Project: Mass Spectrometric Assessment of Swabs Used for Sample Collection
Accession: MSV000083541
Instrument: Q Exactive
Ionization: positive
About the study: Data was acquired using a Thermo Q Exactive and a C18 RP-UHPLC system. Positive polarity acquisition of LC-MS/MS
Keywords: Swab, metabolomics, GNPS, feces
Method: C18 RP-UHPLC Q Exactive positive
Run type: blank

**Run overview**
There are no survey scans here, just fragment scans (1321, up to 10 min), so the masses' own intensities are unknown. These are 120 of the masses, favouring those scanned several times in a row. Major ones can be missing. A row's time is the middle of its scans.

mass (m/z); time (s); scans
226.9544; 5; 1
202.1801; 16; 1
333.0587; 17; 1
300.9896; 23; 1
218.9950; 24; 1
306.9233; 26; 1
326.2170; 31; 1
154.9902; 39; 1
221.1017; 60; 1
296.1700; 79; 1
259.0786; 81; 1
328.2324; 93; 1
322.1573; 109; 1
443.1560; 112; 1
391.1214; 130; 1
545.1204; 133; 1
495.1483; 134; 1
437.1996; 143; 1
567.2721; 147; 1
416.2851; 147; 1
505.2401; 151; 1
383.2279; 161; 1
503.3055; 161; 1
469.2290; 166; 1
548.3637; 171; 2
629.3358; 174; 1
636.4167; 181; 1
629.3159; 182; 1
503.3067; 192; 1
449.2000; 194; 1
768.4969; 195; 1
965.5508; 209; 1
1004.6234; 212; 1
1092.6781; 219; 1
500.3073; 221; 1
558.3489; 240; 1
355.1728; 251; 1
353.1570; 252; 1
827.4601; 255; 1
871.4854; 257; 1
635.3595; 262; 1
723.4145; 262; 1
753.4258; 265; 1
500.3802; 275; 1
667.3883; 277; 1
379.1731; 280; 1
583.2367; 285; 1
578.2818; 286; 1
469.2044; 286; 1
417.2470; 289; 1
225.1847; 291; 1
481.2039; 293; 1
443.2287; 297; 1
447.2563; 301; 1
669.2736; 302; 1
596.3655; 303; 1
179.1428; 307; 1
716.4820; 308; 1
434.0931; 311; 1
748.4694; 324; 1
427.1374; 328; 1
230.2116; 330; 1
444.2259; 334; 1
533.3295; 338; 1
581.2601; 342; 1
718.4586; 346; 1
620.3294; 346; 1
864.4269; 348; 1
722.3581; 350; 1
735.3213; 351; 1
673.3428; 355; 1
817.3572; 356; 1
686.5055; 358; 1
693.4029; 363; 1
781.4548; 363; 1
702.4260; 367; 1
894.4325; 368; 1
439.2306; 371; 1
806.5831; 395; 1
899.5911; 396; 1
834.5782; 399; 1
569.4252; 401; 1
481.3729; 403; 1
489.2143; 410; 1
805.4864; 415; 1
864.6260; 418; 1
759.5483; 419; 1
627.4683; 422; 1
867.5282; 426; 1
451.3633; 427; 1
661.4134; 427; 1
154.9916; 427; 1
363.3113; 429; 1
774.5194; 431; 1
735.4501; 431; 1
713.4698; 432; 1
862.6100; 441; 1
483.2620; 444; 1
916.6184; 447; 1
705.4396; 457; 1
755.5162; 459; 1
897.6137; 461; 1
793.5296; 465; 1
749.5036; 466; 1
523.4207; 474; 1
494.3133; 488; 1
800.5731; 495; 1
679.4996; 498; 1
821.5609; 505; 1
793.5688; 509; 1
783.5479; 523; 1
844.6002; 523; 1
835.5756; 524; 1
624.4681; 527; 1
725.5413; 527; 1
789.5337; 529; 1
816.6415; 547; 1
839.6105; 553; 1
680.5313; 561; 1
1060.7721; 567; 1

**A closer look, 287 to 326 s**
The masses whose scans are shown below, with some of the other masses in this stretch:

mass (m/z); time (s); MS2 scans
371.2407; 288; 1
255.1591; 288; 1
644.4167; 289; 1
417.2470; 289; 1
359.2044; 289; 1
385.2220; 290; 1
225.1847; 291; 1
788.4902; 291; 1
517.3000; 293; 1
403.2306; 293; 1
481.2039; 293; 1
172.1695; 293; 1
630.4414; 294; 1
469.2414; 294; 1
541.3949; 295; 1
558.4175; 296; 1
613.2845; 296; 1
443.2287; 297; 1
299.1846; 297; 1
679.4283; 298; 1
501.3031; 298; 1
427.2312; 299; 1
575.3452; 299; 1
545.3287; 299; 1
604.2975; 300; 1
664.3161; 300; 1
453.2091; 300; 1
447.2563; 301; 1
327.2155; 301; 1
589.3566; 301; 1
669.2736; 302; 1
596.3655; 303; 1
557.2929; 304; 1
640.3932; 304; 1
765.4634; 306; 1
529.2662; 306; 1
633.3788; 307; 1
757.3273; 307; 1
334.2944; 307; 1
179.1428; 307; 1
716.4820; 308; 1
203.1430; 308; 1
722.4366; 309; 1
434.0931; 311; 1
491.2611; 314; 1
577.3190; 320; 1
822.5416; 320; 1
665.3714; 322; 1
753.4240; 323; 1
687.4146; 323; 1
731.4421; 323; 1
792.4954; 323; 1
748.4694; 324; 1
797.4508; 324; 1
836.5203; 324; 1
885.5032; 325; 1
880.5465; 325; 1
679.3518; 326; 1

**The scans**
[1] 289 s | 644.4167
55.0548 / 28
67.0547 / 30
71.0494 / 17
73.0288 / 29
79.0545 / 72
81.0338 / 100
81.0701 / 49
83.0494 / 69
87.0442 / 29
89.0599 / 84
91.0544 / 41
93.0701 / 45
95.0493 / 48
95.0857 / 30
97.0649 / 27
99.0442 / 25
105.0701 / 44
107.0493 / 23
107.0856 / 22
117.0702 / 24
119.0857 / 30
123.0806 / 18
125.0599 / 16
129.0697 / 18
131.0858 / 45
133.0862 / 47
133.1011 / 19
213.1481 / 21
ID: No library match. Formula candidates: C37H58NO8+, score 0.63. Assuming C37H58NO8+: fragment formulas: 213.1481 C12H21O3+, 131.0858 C10H11+, 129.0697 C10H9+, 125.0599 C7H9O2+, 123.0806 C8H11O+, 119.0857 C9H11+, 117.0702 C9H9+, 107.0856 C8H11+, 107.0493 C7H7O+, 105.0701 C8H9+, 99.0442 C5H7O2+, 97.0649 C6H9O+, 95.0857 C7H11+, 95.0493 C6H7O+, 93.0701 C7H9+, 91.0544 C7H7+, 87.0442 C4H7O2+, 83.0494 C5H7O+, 81.0701 C6H9+, 81.0338 C5H5O+, 79.0545 C6H7+, 73.0288 C3H5O2+, 71.0494 C4H7O+, 67.0547 C5H7+, 55.0548 C4H7+.

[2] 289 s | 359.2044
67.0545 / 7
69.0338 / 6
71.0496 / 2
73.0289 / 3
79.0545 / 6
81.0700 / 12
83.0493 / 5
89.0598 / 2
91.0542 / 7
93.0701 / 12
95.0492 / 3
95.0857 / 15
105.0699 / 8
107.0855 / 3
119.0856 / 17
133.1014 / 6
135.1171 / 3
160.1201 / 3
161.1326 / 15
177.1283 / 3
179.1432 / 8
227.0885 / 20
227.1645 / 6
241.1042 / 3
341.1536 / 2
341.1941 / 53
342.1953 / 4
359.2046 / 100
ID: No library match. Formula candidates: C16H32NaO7+, score 0.75; C22H31O2S+, score 0.14. Top candidate: [M+Na]+ of C16H32O7. Assuming C16H32NaO7+: assigned ions: 341.1941 C16H30NaO6+, 241.1042 C10H18NaO5+, 227.1645 C13H23O3+, 227.0885 C9H16NaO5+, 179.1432 C12H19O+, 177.1283 C12H17O+, 161.1326 C12H17+, 135.1171 C10H15+, 119.0856 C9H11+, 107.0855 C8H11+, 105.0699 C8H9+, 95.0857 C7H11+, 95.0492 C6H7O+, 93.0701 C7H9+, 91.0542 C7H7+, 89.0598 C4H9O2+, 83.0493 C5H7O+, 81.0700 C6H9+, 79.0545 C6H7+, 73.0289 C3H5O2+, 71.0496 C4H7O+, 69.0338 C4H5O+, 67.0545 C5H7+. Precursor loses H2O to 341.1941.

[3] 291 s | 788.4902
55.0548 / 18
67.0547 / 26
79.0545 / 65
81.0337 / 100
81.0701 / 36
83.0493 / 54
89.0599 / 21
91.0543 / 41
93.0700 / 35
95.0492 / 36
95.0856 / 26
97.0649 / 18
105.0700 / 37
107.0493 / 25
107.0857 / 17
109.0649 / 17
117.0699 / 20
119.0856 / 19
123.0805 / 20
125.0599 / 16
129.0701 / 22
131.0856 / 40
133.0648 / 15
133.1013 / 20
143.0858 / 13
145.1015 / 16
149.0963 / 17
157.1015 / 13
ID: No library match. No confident formula. Low-mass fragments fit 157.1015 C12H13+, 149.0963 C10H13O+, 145.1015 C11H13+, 143.0858 C11H11+, 131.0856 C10H11+, 129.0701 C10H9+, 125.0599 C7H9O2+, 123.0805 C8H11O+, 119.0856 C9H11+, 117.0699 C9H9+, 109.0649 C7H9O+, 107.0857 C8H11+, 107.0493 C7H7O+, 105.0700 C8H9+, 97.0649 C6H9O+, 95.0856 C7H11+, 95.0492 C6H7O+, 93.0700 C7H9+, 91.0543 C7H7+, 89.0599 C4H9O2+, 83.0493 C5H7O+, 81.0701 C6H9+, 81.0337 C5H5O+, 79.0545 C6H7+, 67.0547 C5H7+, 55.0548 C4H7+. Often a marker: 91.0543 (benzyl or tropylium), 89.0599 (polyethylene glycol unit); isomers are possible.

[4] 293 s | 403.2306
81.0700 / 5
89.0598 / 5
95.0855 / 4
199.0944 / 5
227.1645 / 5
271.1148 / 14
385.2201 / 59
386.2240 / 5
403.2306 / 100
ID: Best ion formula, uncertain: C18H36NaO8+.
Peaks:
- m/z 81.0700 C6H9+
- m/z 89.0598 C4H9O2+
- m/z 95.0855 C7H11+
- m/z 199.0944 C8H16NaO4+
- m/z 227.1645 C13H23O3+
- m/z 271.1148 C11H20NaO6+
- m/z 385.2201 C18H34NaO7+ (H2O lost)
- m/z 403.2306 precursor

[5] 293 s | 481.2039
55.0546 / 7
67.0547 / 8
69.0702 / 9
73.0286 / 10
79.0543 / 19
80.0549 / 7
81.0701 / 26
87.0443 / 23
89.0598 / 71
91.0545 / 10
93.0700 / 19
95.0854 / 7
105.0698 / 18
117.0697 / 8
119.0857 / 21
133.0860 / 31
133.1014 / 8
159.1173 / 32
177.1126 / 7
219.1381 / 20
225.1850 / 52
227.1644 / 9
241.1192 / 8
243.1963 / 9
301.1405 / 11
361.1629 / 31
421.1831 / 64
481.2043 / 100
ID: Ion C22H34NaO10+, likely [M+Na]+ of C22H34O10; structure open.
Peaks:
- m/z 55.0546 C4H7+
- m/z 67.0547 C5H7+
- m/z 69.0702 C5H9+
- m/z 73.0286 C3H5O2+
- m/z 79.0543 C6H7+
- m/z 81.0701 C6H9+
- m/z 87.0443 C4H7O2+
- m/z 89.0598 C4H9O2+
- m/z 91.0545 C7H7+
- m/z 93.0700 C7H9+
- m/z 95.0854 C7H11+
- m/z 105.0698 C8H9+
- m/z 117.0697 C9H9+
- m/z 119.0857 C9H11+
- m/z 159.1173 C12H15+
- m/z 219.1381 C14H19O2+
- m/z 225.1850 C14H25O2+
- m/z 227.1644 C13H23O3+
- m/z 241.1192 C14H18NaO2+
- m/z 243.1963 C14H27O3+
- m/z 301.1405 C16H22NaO4+
- m/z 361.1629 C18H26NaO6+
- m/z 421.1831 C20H30NaO8+ (C2H4O2 lost)
- m/z 481.2043 precursor

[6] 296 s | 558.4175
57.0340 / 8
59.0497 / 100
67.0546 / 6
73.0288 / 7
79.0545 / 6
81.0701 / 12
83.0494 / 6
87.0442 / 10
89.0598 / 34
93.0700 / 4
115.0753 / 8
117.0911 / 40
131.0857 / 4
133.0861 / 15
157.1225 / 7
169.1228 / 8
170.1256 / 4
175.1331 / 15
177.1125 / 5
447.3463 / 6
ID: Likely PPG (9), CC(O)COC(C)COC(C)COC(C)COC(C)COC(C)COC(C)COC(C)COC(C)CO (C27H56O10, [M+NH4]+). Likely class: Organooxygen compounds.
Peaks:
- m/z 57.0340 C3H5O+
- m/z 59.0497 C3H7O+
- m/z 67.0546 C5H7+
- m/z 73.0288 C3H5O2+
- m/z 79.0545 C6H7+
- m/z 81.0701 C6H9+
- m/z 83.0494 C5H7O+
- m/z 87.0442 C4H7O2+
- m/z 89.0598 C4H9O2+ (*COC(C)CO)
- m/z 93.0700 C7H9+
- m/z 115.0753 C6H11O2+
- m/z 117.0911 C6H13O2+
- m/z 131.0857 C10H11+
- m/z 157.1225 C9H17O2+
- m/z 169.1228 C10H17O2+
- m/z 175.1331 C9H19O3+
Chance of each structure for C27H56O10 [M+NH4]+:
- PPG (9), CC(O)COC(C)COC(C)COC(C)COC(C)COC(C)COC(C)COC(C)COC(C)CO 0.82
- none of these 0.18

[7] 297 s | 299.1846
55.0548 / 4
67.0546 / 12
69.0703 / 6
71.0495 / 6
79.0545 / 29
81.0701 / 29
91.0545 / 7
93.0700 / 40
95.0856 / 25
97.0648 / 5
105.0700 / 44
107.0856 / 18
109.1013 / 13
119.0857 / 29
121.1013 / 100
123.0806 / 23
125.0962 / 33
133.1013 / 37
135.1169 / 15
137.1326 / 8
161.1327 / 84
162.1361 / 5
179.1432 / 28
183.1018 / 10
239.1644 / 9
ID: Ion C16H27O5+, likely [M+H]+ of C16H26O5; structure open.
Peaks:
- m/z 55.0548 C4H7+
- m/z 67.0546 C5H7+
- m/z 69.0703 C5H9+
- m/z 71.0495 C4H7O+
- m/z 79.0545 C6H7+
- m/z 81.0701 C6H9+
- m/z 91.0545 C7H7+
- m/z 93.0700 C7H9+
- m/z 95.0856 C7H11+
- m/z 97.0648 C6H9O+
- m/z 105.0700 C8H9+
- m/z 107.0856 C8H11+
- m/z 109.1013 C8H13+
- m/z 119.0857 C9H11+
- m/z 121.1013 C9H13+
- m/z 123.0806 C8H11O+
- m/z 125.0962 C8H13O+
- m/z 135.1169 C10H15+
- m/z 137.1326 C10H17+
- m/z 161.1327 C12H17+
- m/z 179.1432 C12H19O+
- m/z 183.1018 C10H15O3+
- m/z 239.1644 C14H23O3+ (C2H4O2 lost)

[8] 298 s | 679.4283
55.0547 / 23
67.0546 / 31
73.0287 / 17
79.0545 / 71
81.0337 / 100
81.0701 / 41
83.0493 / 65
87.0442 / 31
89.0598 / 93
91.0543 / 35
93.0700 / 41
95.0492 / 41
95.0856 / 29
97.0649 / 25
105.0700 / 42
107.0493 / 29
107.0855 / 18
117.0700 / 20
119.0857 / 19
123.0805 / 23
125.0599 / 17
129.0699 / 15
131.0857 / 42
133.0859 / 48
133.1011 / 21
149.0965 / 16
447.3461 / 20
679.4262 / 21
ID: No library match. Formula candidates: C34H63O13+, score 0.18. Low-mass fragments fit 149.0965 C10H13O+, 131.0857 C10H11+, 129.0699 C10H9+, 125.0599 C7H9O2+, 119.0857 C9H11+, 117.0700 C9H9+, 107.0855 C8H11+, 107.0493 C7H7O+, 105.0700 C8H9+, 97.0649 C6H9O+, 95.0856 C7H11+, 95.0492 C6H7O+, 93.0700 C7H9+, 91.0543 C7H7+, 89.0598 C4H9O2+, 87.0442 C4H7O2+, 83.0493 C5H7O+, 81.0701 C6H9+, 81.0337 C5H5O+, 79.0545 C6H7+, 73.0287 C3H5O2+, 67.0546 C5H7+, 55.0547 C4H7+. Often a marker: 91.0543 (benzyl or tropylium), 89.0598 (polyethylene glycol unit); isomers are possible.

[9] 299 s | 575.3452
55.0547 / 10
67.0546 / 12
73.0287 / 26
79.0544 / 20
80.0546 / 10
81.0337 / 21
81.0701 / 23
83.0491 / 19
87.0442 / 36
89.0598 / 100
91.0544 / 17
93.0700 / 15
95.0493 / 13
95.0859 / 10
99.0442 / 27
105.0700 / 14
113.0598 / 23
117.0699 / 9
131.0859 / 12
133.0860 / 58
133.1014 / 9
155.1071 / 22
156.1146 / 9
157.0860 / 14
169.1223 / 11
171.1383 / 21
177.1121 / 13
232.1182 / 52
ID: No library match. No confident formula. Low-mass fragments fit 171.1383 C10H19O2+, 155.1071 C9H15O2+, 131.0859 C10H11+, 117.0699 C9H9+, 113.0598 C6H9O2+, 105.0700 C8H9+, 99.0442 C5H7O2+, 95.0859 C7H11+, 95.0493 C6H7O+, 93.0700 C7H9+, 91.0544 C7H7+, 89.0598 C4H9O2+, 87.0442 C4H7O2+, 81.0701 C6H9+, 81.0337 C5H5O+, 79.0544 C6H7+, 73.0287 C3H5O2+, 67.0546 C5H7+, 55.0547 C4H7+. Often a marker: 91.0544 (benzyl or tropylium), 89.0598 (polyethylene glycol unit); isomers are possible.

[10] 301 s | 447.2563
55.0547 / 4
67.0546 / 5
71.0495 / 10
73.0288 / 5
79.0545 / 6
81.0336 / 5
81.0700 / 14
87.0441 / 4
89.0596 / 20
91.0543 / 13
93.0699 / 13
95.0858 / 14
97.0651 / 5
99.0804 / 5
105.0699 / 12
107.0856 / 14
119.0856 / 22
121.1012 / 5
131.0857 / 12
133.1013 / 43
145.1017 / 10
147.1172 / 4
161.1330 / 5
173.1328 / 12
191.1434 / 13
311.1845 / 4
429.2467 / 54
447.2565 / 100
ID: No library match. Formula candidates: C20H40NaO9+, score 0.77. Top candidate: [M+Na]+ of C20H40O9. Assuming C20H40NaO9+: fragment formulas: 429.2467 C20H38NaO8+, 191.1434 C13H19O+, 173.1328 C13H17+, 161.1330 C12H17+, 147.1172 C11H15+, 145.1017 C11H13+, 131.0857 C10H11+, 121.1012 C9H13+, 119.0856 C9H11+, 107.0856 C8H11+, 105.0699 C8H9+, 99.0804 C6H11O+, 97.0651 C6H9O+, 95.0858 C7H11+, 93.0699 C7H9+, 91.0543 C7H7+, 89.0596 C4H9O2+, 87.0441 C4H7O2+, 81.0700 C6H9+, 81.0336 C5H5O+, 79.0545 C6H7+, 73.0288 C3H5O2+, 71.0495 C4H7O+, 67.0546 C5H7+, 55.0547 C4H7+. Precursor loses H2O to 429.2467.

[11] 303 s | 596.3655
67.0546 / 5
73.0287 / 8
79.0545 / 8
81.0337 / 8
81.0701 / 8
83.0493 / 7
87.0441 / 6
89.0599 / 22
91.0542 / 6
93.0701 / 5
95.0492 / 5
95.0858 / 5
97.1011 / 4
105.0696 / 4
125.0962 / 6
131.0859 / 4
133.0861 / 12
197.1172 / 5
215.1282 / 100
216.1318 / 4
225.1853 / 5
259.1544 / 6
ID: Ion C28H54NO12+, likely [M+NH4]+ of C28H50O12; structure open.
Peaks:
- m/z 67.0546 C5H7+
- m/z 73.0287 C3H5O2+
- m/z 79.0545 C6H7+
- m/z 81.0337 C5H5O+
- m/z 81.0701 C6H9+
- m/z 83.0493 C5H7O+
- m/z 87.0441 C4H7O2+
- m/z 89.0599 C4H9O2+
- m/z 91.0542 C7H7+
- m/z 93.0701 C7H9+
- m/z 95.0492 C6H7O+
- m/z 95.0858 C7H11+
- m/z 97.1011 C7H13+
- m/z 105.0696 C8H9+
- m/z 125.0962 C8H13O+
- m/z 131.0859 C10H11+
- m/z 197.1172 C11H17O3+
- m/z 215.1282 C11H19O4+
- m/z 225.1853 C14H25O2+
- m/z 259.1544 C13H23O5+
Chance of each structure for C28H50O12 [M+NH4]+:
- O=C(O)CCCCCCCC(=O)OCCOCCOCCOCCOCCOC(=O)CCCCCCCC(=O)O (in silico) 0.10
- none of these 0.90

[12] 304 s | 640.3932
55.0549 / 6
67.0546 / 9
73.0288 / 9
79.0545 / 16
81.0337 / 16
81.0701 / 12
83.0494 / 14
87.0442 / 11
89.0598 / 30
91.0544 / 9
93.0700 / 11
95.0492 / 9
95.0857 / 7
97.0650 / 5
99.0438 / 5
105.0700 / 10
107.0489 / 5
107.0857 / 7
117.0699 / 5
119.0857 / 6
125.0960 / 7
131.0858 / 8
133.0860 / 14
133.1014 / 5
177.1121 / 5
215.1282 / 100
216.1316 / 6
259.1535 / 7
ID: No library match. Formula candidates: C30H58NO13+, score 0.21. Low-mass fragments fit 131.0858 C10H11+, 119.0857 C9H11+, 117.0699 C9H9+, 107.0857 C8H11+, 105.0700 C8H9+, 97.0650 C6H9O+, 95.0857 C7H11+, 95.0492 C6H7O+, 93.0700 C7H9+, 91.0544 C7H7+, 89.0598 C4H9O2+, 87.0442 C4H7O2+, 83.0494 C5H7O+, 81.0701 C6H9+, 81.0337 C5H5O+, 79.0545 C6H7+, 73.0288 C3H5O2+, 67.0546 C5H7+, 55.0549 C4H7+. Often a marker: 89.0598 (polyethylene glycol unit); isomers are possible.

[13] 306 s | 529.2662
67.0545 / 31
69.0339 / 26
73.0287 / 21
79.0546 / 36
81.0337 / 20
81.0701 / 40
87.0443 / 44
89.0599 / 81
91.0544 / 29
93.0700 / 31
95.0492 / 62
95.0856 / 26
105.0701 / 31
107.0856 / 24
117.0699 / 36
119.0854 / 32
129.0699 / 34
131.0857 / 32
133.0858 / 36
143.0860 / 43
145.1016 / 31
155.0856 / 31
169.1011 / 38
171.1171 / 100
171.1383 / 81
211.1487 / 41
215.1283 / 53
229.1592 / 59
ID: Ion C26H41O11+, likely [M+H]+ of C26H40O11; structure open.
Peaks:
- m/z 67.0545 C5H7+
- m/z 69.0339 C4H5O+
- m/z 73.0287 C3H5O2+
- m/z 79.0546 C6H7+
- m/z 81.0337 C5H5O+
- m/z 81.0701 C6H9+
- m/z 87.0443 C4H7O2+
- m/z 89.0599 C4H9O2+
- m/z 91.0544 C7H7+
- m/z 93.0700 C7H9+
- m/z 95.0492 C6H7O+
- m/z 95.0856 C7H11+
- m/z 105.0701 C8H9+
- m/z 107.0856 C8H11+
- m/z 117.0699 C9H9+
- m/z 119.0854 C9H11+
- m/z 129.0699 C10H9+
- m/z 131.0857 C10H11+
- m/z 143.0860 C11H11+
- m/z 145.1016 C11H13+
- m/z 155.0856 C12H11+
- m/z 169.1011 C13H13+
- m/z 171.1171 C13H15+
- m/z 171.1383 C10H19O2+
- m/z 211.1487 C16H19+
- m/z 215.1283 C11H19O4+
- m/z 229.1592 C16H21O+

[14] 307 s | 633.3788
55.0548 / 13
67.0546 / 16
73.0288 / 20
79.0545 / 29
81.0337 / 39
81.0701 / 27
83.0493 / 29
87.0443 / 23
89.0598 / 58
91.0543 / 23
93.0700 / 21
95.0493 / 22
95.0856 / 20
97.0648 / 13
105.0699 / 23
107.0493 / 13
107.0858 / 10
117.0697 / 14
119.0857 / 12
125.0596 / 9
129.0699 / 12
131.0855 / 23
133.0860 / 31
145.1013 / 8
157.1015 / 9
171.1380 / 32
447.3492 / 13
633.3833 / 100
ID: Ion C30H58NaO12+, likely [M+Na]+ of C30H58O12; structure open. Another ion of the same compound would help confirm this.
Peaks:
- m/z 55.0548 C4H7+
- m/z 67.0546 C5H7+
- m/z 73.0288 C3H5O2+
- m/z 79.0545 C6H7+
- m/z 81.0337 C5H5O+
- m/z 81.0701 C6H9+
- m/z 83.0493 C5H7O+
- m/z 87.0443 C4H7O2+
- m/z 89.0598 C4H9O2+
- m/z 91.0543 C7H7+
- m/z 93.0700 C7H9+
- m/z 95.0493 C6H7O+
- m/z 95.0856 C7H11+
- m/z 97.0648 C6H9O+
- m/z 105.0699 C8H9+
- m/z 107.0493 C7H7O+
- m/z 107.0858 C8H11+
- m/z 117.0697 C9H9+
- m/z 119.0857 C9H11+
- m/z 125.0596 C7H9O2+
- m/z 129.0699 C10H9+
- m/z 131.0855 C10H11+
- m/z 145.1013 C11H13+
- m/z 157.1015 C12H13+
- m/z 171.1380 C10H19O2+
- m/z 447.3492 C28H47O4+
- m/z 633.3833 precursor

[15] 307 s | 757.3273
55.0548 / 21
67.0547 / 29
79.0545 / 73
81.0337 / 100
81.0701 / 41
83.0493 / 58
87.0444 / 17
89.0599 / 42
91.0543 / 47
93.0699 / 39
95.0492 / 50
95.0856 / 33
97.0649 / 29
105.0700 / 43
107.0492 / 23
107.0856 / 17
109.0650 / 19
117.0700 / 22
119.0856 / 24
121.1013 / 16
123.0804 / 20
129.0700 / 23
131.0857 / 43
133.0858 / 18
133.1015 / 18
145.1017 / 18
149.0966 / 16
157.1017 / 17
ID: Best ion formula, uncertain: C36H53O17+.
Peaks:
- m/z 55.0548 C4H7+
- m/z 67.0547 C5H7+
- m/z 79.0545 C6H7+
- m/z 81.0337 C5H5O+
- m/z 81.0701 C6H9+
- m/z 83.0493 C5H7O+
- m/z 87.0444 C4H7O2+
- m/z 89.0599 C4H9O2+
- m/z 91.0543 C7H7+
- m/z 93.0699 C7H9+
- m/z 95.0492 C6H7O+
- m/z 95.0856 C7H11+
- m/z 97.0649 C6H9O+
- m/z 105.0700 C8H9+
- m/z 107.0492 C7H7O+
- m/z 107.0856 C8H11+
- m/z 109.0650 C7H9O+
- m/z 117.0700 C9H9+
- m/z 119.0856 C9H11+
- m/z 121.1013 C9H13+
- m/z 123.0804 C8H11O+
- m/z 129.0700 C10H9+
- m/z 131.0857 C10H11+
- m/z 145.1017 C11H13+
- m/z 149.0966 C10H13O+
- m/z 157.1017 C12H13+

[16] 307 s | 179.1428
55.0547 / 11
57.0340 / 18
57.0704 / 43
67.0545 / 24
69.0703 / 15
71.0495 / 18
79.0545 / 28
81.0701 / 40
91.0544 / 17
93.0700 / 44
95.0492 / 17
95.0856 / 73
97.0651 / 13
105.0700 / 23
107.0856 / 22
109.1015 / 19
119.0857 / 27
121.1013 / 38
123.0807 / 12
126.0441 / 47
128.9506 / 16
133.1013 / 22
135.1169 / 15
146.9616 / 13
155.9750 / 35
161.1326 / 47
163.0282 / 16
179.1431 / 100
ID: Ion C12H19O+, likely [M+H]+ of C12H18O; structure open.
Peaks:
- m/z 55.0547 C4H7+
- m/z 57.0340 C3H5O+
- m/z 57.0704 C4H9+
- m/z 67.0545 C5H7+
- m/z 69.0703 C5H9+
- m/z 71.0495 C4H7O+
- m/z 79.0545 C6H7+
- m/z 81.0701 C6H9+ (C6H10O lost)
- m/z 91.0544 C7H7+ (C5H12O lost)
- m/z 93.0700 C7H9+ (C5H10O lost)
- m/z 95.0492 C6H7O+ (C6H12 lost)
- m/z 95.0856 C7H11+ (C5H8O lost)
- m/z 97.0651 C6H9O+ (C6H10 lost)
- m/z 105.0700 C8H9+ (C4H10O lost)
- m/z 107.0856 C8H11+ (C4H8O lost)
- m/z 109.1015 C8H13+ (C4H6O lost)
- m/z 119.0857 C9H11+ (C3H8O lost)
- m/z 121.1013 C9H13+ (C3H6O lost)
- m/z 123.0807 C8H11O+ (C4H8 lost)
- m/z 135.1169 C10H15+ (C2H4O lost)
- m/z 161.1326 C12H17+ (H2O lost)
- m/z 179.1431 precursor

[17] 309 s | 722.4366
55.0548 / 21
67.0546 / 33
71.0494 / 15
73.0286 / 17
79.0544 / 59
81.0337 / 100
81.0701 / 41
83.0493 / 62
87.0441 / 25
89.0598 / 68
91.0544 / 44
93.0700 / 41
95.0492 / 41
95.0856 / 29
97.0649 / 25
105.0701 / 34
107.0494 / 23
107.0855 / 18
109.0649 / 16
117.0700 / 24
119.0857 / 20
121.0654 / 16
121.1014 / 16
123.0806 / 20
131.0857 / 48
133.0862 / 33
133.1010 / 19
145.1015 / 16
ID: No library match. No confident formula. Low-mass fragments fit 145.1015 C11H13+, 131.0857 C10H11+, 123.0806 C8H11O+, 121.1014 C9H13+, 121.0654 C8H9O+, 119.0857 C9H11+, 117.0700 C9H9+, 109.0649 C7H9O+, 107.0855 C8H11+, 107.0494 C7H7O+, 105.0701 C8H9+, 97.0649 C6H9O+, 95.0856 C7H11+, 95.0492 C6H7O+, 93.0700 C7H9+, 91.0544 C7H7+, 89.0598 C4H9O2+, 87.0441 C4H7O2+, 83.0493 C5H7O+, 81.0701 C6H9+, 81.0337 C5H5O+, 79.0544 C6H7+, 73.0286 C3H5O2+, 71.0494 C4H7O+, 67.0546 C5H7+, 55.0548 C4H7+. Often a marker: 91.0544 (benzyl or tropylium), 89.0598 (polyethylene glycol unit); isomers are possible.

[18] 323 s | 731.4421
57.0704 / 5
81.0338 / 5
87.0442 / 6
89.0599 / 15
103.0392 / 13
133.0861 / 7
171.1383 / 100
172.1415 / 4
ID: Ion formula C34H67O16+; adduct and structure open. Likely class: Carboxylic acids and derivatives.
Peaks:
- m/z 57.0704 C4H9+
- m/z 81.0338 C5H5O+
- m/z 87.0442 C4H7O2+
- m/z 89.0599 C4H9O2+
- m/z 103.0392 C4H7O3+
- m/z 171.1383 C10H19O2+

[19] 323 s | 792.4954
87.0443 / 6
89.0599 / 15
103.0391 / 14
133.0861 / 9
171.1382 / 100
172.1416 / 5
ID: Ion C36H74NO17+, likely [M+NH4]+ of C36H70O17; structure open. Likely class: Carboxylic acids and derivatives.
Peaks:
- m/z 87.0443 C4H7O2+
- m/z 89.0599 C4H9O2+
- m/z 103.0391 C4H7O3+
- m/z 171.1382 C10H19O2+

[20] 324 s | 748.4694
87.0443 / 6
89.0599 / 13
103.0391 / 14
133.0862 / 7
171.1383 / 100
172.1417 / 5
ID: Ion C34H70NO16+, likely [M+NH4]+ of C34H66O16; structure open. Likely class: Carboxylic acids and derivatives.
Peaks:
- m/z 87.0443 C4H7O2+
- m/z 89.0599 C4H9O2+
- m/z 103.0391 C4H7O3+
- m/z 171.1383 C10H19O2+
Chance of each structure for C34H66O16 [M+NH4]+:
- CCCCCCCC(=O)OCCOCCOCCOCCOCCOCCOCCOCCOCCOCCOCCOCCOCC(=O)O 0.46
- none of these 0.54

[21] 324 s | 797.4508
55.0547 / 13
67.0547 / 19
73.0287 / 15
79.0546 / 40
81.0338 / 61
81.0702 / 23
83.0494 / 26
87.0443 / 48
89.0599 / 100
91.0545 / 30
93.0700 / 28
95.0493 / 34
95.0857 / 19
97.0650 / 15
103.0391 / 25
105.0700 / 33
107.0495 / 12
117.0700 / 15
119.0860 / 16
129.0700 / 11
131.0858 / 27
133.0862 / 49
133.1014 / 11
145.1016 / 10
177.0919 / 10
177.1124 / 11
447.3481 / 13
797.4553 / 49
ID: Comes out with scan 19, and the two masses fit one molecule, C36H70O17, as [M+NH4]+ there and [M+Na]+ here. That would make the ion C36H70NaO17+.
Peaks:
- m/z 55.0547 C4H7+
- m/z 67.0547 C5H7+
- m/z 73.0287 C3H5O2+
- m/z 79.0546 C6H7+
- m/z 81.0338 C5H5O+
- m/z 81.0702 C6H9+
- m/z 83.0494 C5H7O+
- m/z 87.0443 C4H7O2+
- m/z 89.0599 C4H9O2+
- m/z 91.0545 C7H7+
- m/z 93.0700 C7H9+
- m/z 95.0493 C6H7O+
- m/z 95.0857 C7H11+
- m/z 97.0650 C6H9O+
- m/z 103.0391 C4H7O3+
- m/z 105.0700 C8H9+
- m/z 107.0495 C7H7O+
- m/z 117.0700 C9H9+
- m/z 119.0860 C9H11+
- m/z 129.0700 C10H9+
- m/z 131.0858 C10H11+
- m/z 145.1016 C11H13+
- m/z 177.0919 C11H13O2+
- m/z 797.4553 precursor

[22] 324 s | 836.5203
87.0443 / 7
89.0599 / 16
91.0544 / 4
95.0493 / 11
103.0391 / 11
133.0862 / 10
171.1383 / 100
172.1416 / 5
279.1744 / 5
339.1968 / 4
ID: Ion C38H78NO18+, likely [M+NH4]+ of C38H74O18; structure open. Likely class: Carboxylic acids and derivatives.
Peaks:
- m/z 87.0443 C4H7O2+
- m/z 89.0599 C4H9O2+
- m/z 91.0544 C7H7+
- m/z 95.0493 C6H7O+
- m/z 103.0391 C4H7O3+
- m/z 171.1383 C10H19O2+
- m/z 279.1744 C20H23O+
- m/z 339.1968 C22H27O3+
Chance of each structure for C38H74O18 [M+NH4]+:
- CCCCCCCC(=O)OCCOCCOCCOCCOCCOCCOCCOCCOCCOCCOCCOCCOCCOCCOCC(=O)O (in silico) 0.09
- CC(C)(C)OC(=O)COCCOCCOCCOCCOCCOCCOCCOCCOCCOCCOCCOCCOCCOCC(=O)OC(C)(C)C 0.04
- CCCCC(CC)C(=O)OCCOCCOCCOCCOCCOCCOCCOCCOCCOCCOCCOCCOCCOCCOCC(=O)O (in silico) 0.03
- none of these 0.84

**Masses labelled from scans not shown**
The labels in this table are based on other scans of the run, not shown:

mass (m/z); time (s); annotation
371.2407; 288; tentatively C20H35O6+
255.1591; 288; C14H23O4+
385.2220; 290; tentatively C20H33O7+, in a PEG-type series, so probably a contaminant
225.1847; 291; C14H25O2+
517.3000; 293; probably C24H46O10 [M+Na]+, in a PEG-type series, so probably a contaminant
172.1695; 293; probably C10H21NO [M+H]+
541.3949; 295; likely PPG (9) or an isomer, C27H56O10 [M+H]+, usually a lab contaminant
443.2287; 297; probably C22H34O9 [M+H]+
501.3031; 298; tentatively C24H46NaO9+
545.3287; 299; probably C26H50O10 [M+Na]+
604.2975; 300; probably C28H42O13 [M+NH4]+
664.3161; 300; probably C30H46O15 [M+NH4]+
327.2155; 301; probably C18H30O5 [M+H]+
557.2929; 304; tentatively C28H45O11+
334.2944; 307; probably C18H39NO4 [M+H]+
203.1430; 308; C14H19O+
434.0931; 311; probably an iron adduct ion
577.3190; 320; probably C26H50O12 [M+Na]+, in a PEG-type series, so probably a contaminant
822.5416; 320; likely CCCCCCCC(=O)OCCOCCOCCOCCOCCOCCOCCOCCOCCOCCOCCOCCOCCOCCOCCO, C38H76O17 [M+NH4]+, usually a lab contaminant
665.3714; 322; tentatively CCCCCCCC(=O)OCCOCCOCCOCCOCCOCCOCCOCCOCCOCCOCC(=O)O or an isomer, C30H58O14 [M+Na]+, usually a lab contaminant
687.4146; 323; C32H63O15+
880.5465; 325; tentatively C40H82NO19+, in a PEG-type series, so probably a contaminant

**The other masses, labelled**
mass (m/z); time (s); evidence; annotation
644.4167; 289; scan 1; not assigned
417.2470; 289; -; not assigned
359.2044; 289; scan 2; not assigned
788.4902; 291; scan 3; not assigned
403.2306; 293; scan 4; tentatively C18H36NaO8+
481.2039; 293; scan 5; probably C22H34O10 [M+Na]+
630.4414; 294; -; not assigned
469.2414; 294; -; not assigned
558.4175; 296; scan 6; likely PPG (9), C27H56O10 [M+NH4]+, usually a lab contaminant
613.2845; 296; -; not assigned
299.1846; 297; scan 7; probably C16H26O5 [M+H]+
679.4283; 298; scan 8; not assigned
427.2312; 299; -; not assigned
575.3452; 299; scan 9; not assigned
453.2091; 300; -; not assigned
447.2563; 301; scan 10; not assigned
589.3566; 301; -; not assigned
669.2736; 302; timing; probably [M+Na]+ of the molecule that gives 664.3161 (C30H46O15)
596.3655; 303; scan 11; probably C28H50O12 [M+NH4]+
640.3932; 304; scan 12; not assigned
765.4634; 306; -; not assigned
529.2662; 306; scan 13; probably C26H40O11 [M+H]+
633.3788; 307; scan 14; probably C30H58O12 [M+Na]+
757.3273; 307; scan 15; tentatively C36H53O17+
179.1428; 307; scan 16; probably C12H18O [M+H]+
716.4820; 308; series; likely an ethoxylated polymer, one of a series with steps of C2H4O
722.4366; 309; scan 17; not assigned
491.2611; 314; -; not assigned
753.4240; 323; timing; probably [M+Na]+ of the molecule that gives 748.4694 (C34H66O16), in a PEG-type series, so probably a contaminant
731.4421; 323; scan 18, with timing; probably [M+H]+ of the molecule that gives 748.4694 (C34H66O16), in a PEG-type series, so probably a contaminant
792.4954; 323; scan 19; probably C36H70O17 [M+NH4]+, in a PEG-type series, so probably a contaminant
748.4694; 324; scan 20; probably C34H66O16 [M+NH4]+, in a PEG-type series, so probably a contaminant
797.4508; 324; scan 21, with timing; probably [M+Na]+ of the molecule that gives 792.4954 (C36H70O17), in a PEG-type series, so probably a contaminant
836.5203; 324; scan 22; probably C38H74O18 [M+NH4]+, in a PEG-type series, so probably a contaminant
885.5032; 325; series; likely an ethoxylated polymer, one of a series with steps of C2H4O
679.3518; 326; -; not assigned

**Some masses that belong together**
- At 300 s, 2 masses probably come from one molecule, C30H46O15: 664.3161 [M+NH4]+ and 669.2736 [M+Na]+.
- At 323 s, 2 masses probably come from one molecule, C36H70O17, in a PEG-type series, so probably a contaminant: 792.4954 [M+NH4]+ and 797.4508 [M+Na]+.
- At 324 s, 3 masses probably come from one molecule, C34H66O16, in a PEG-type series, so probably a contaminant: 748.4694 [M+NH4]+, 731.4421 [M+H]+ and 753.4240 [M+Na]+.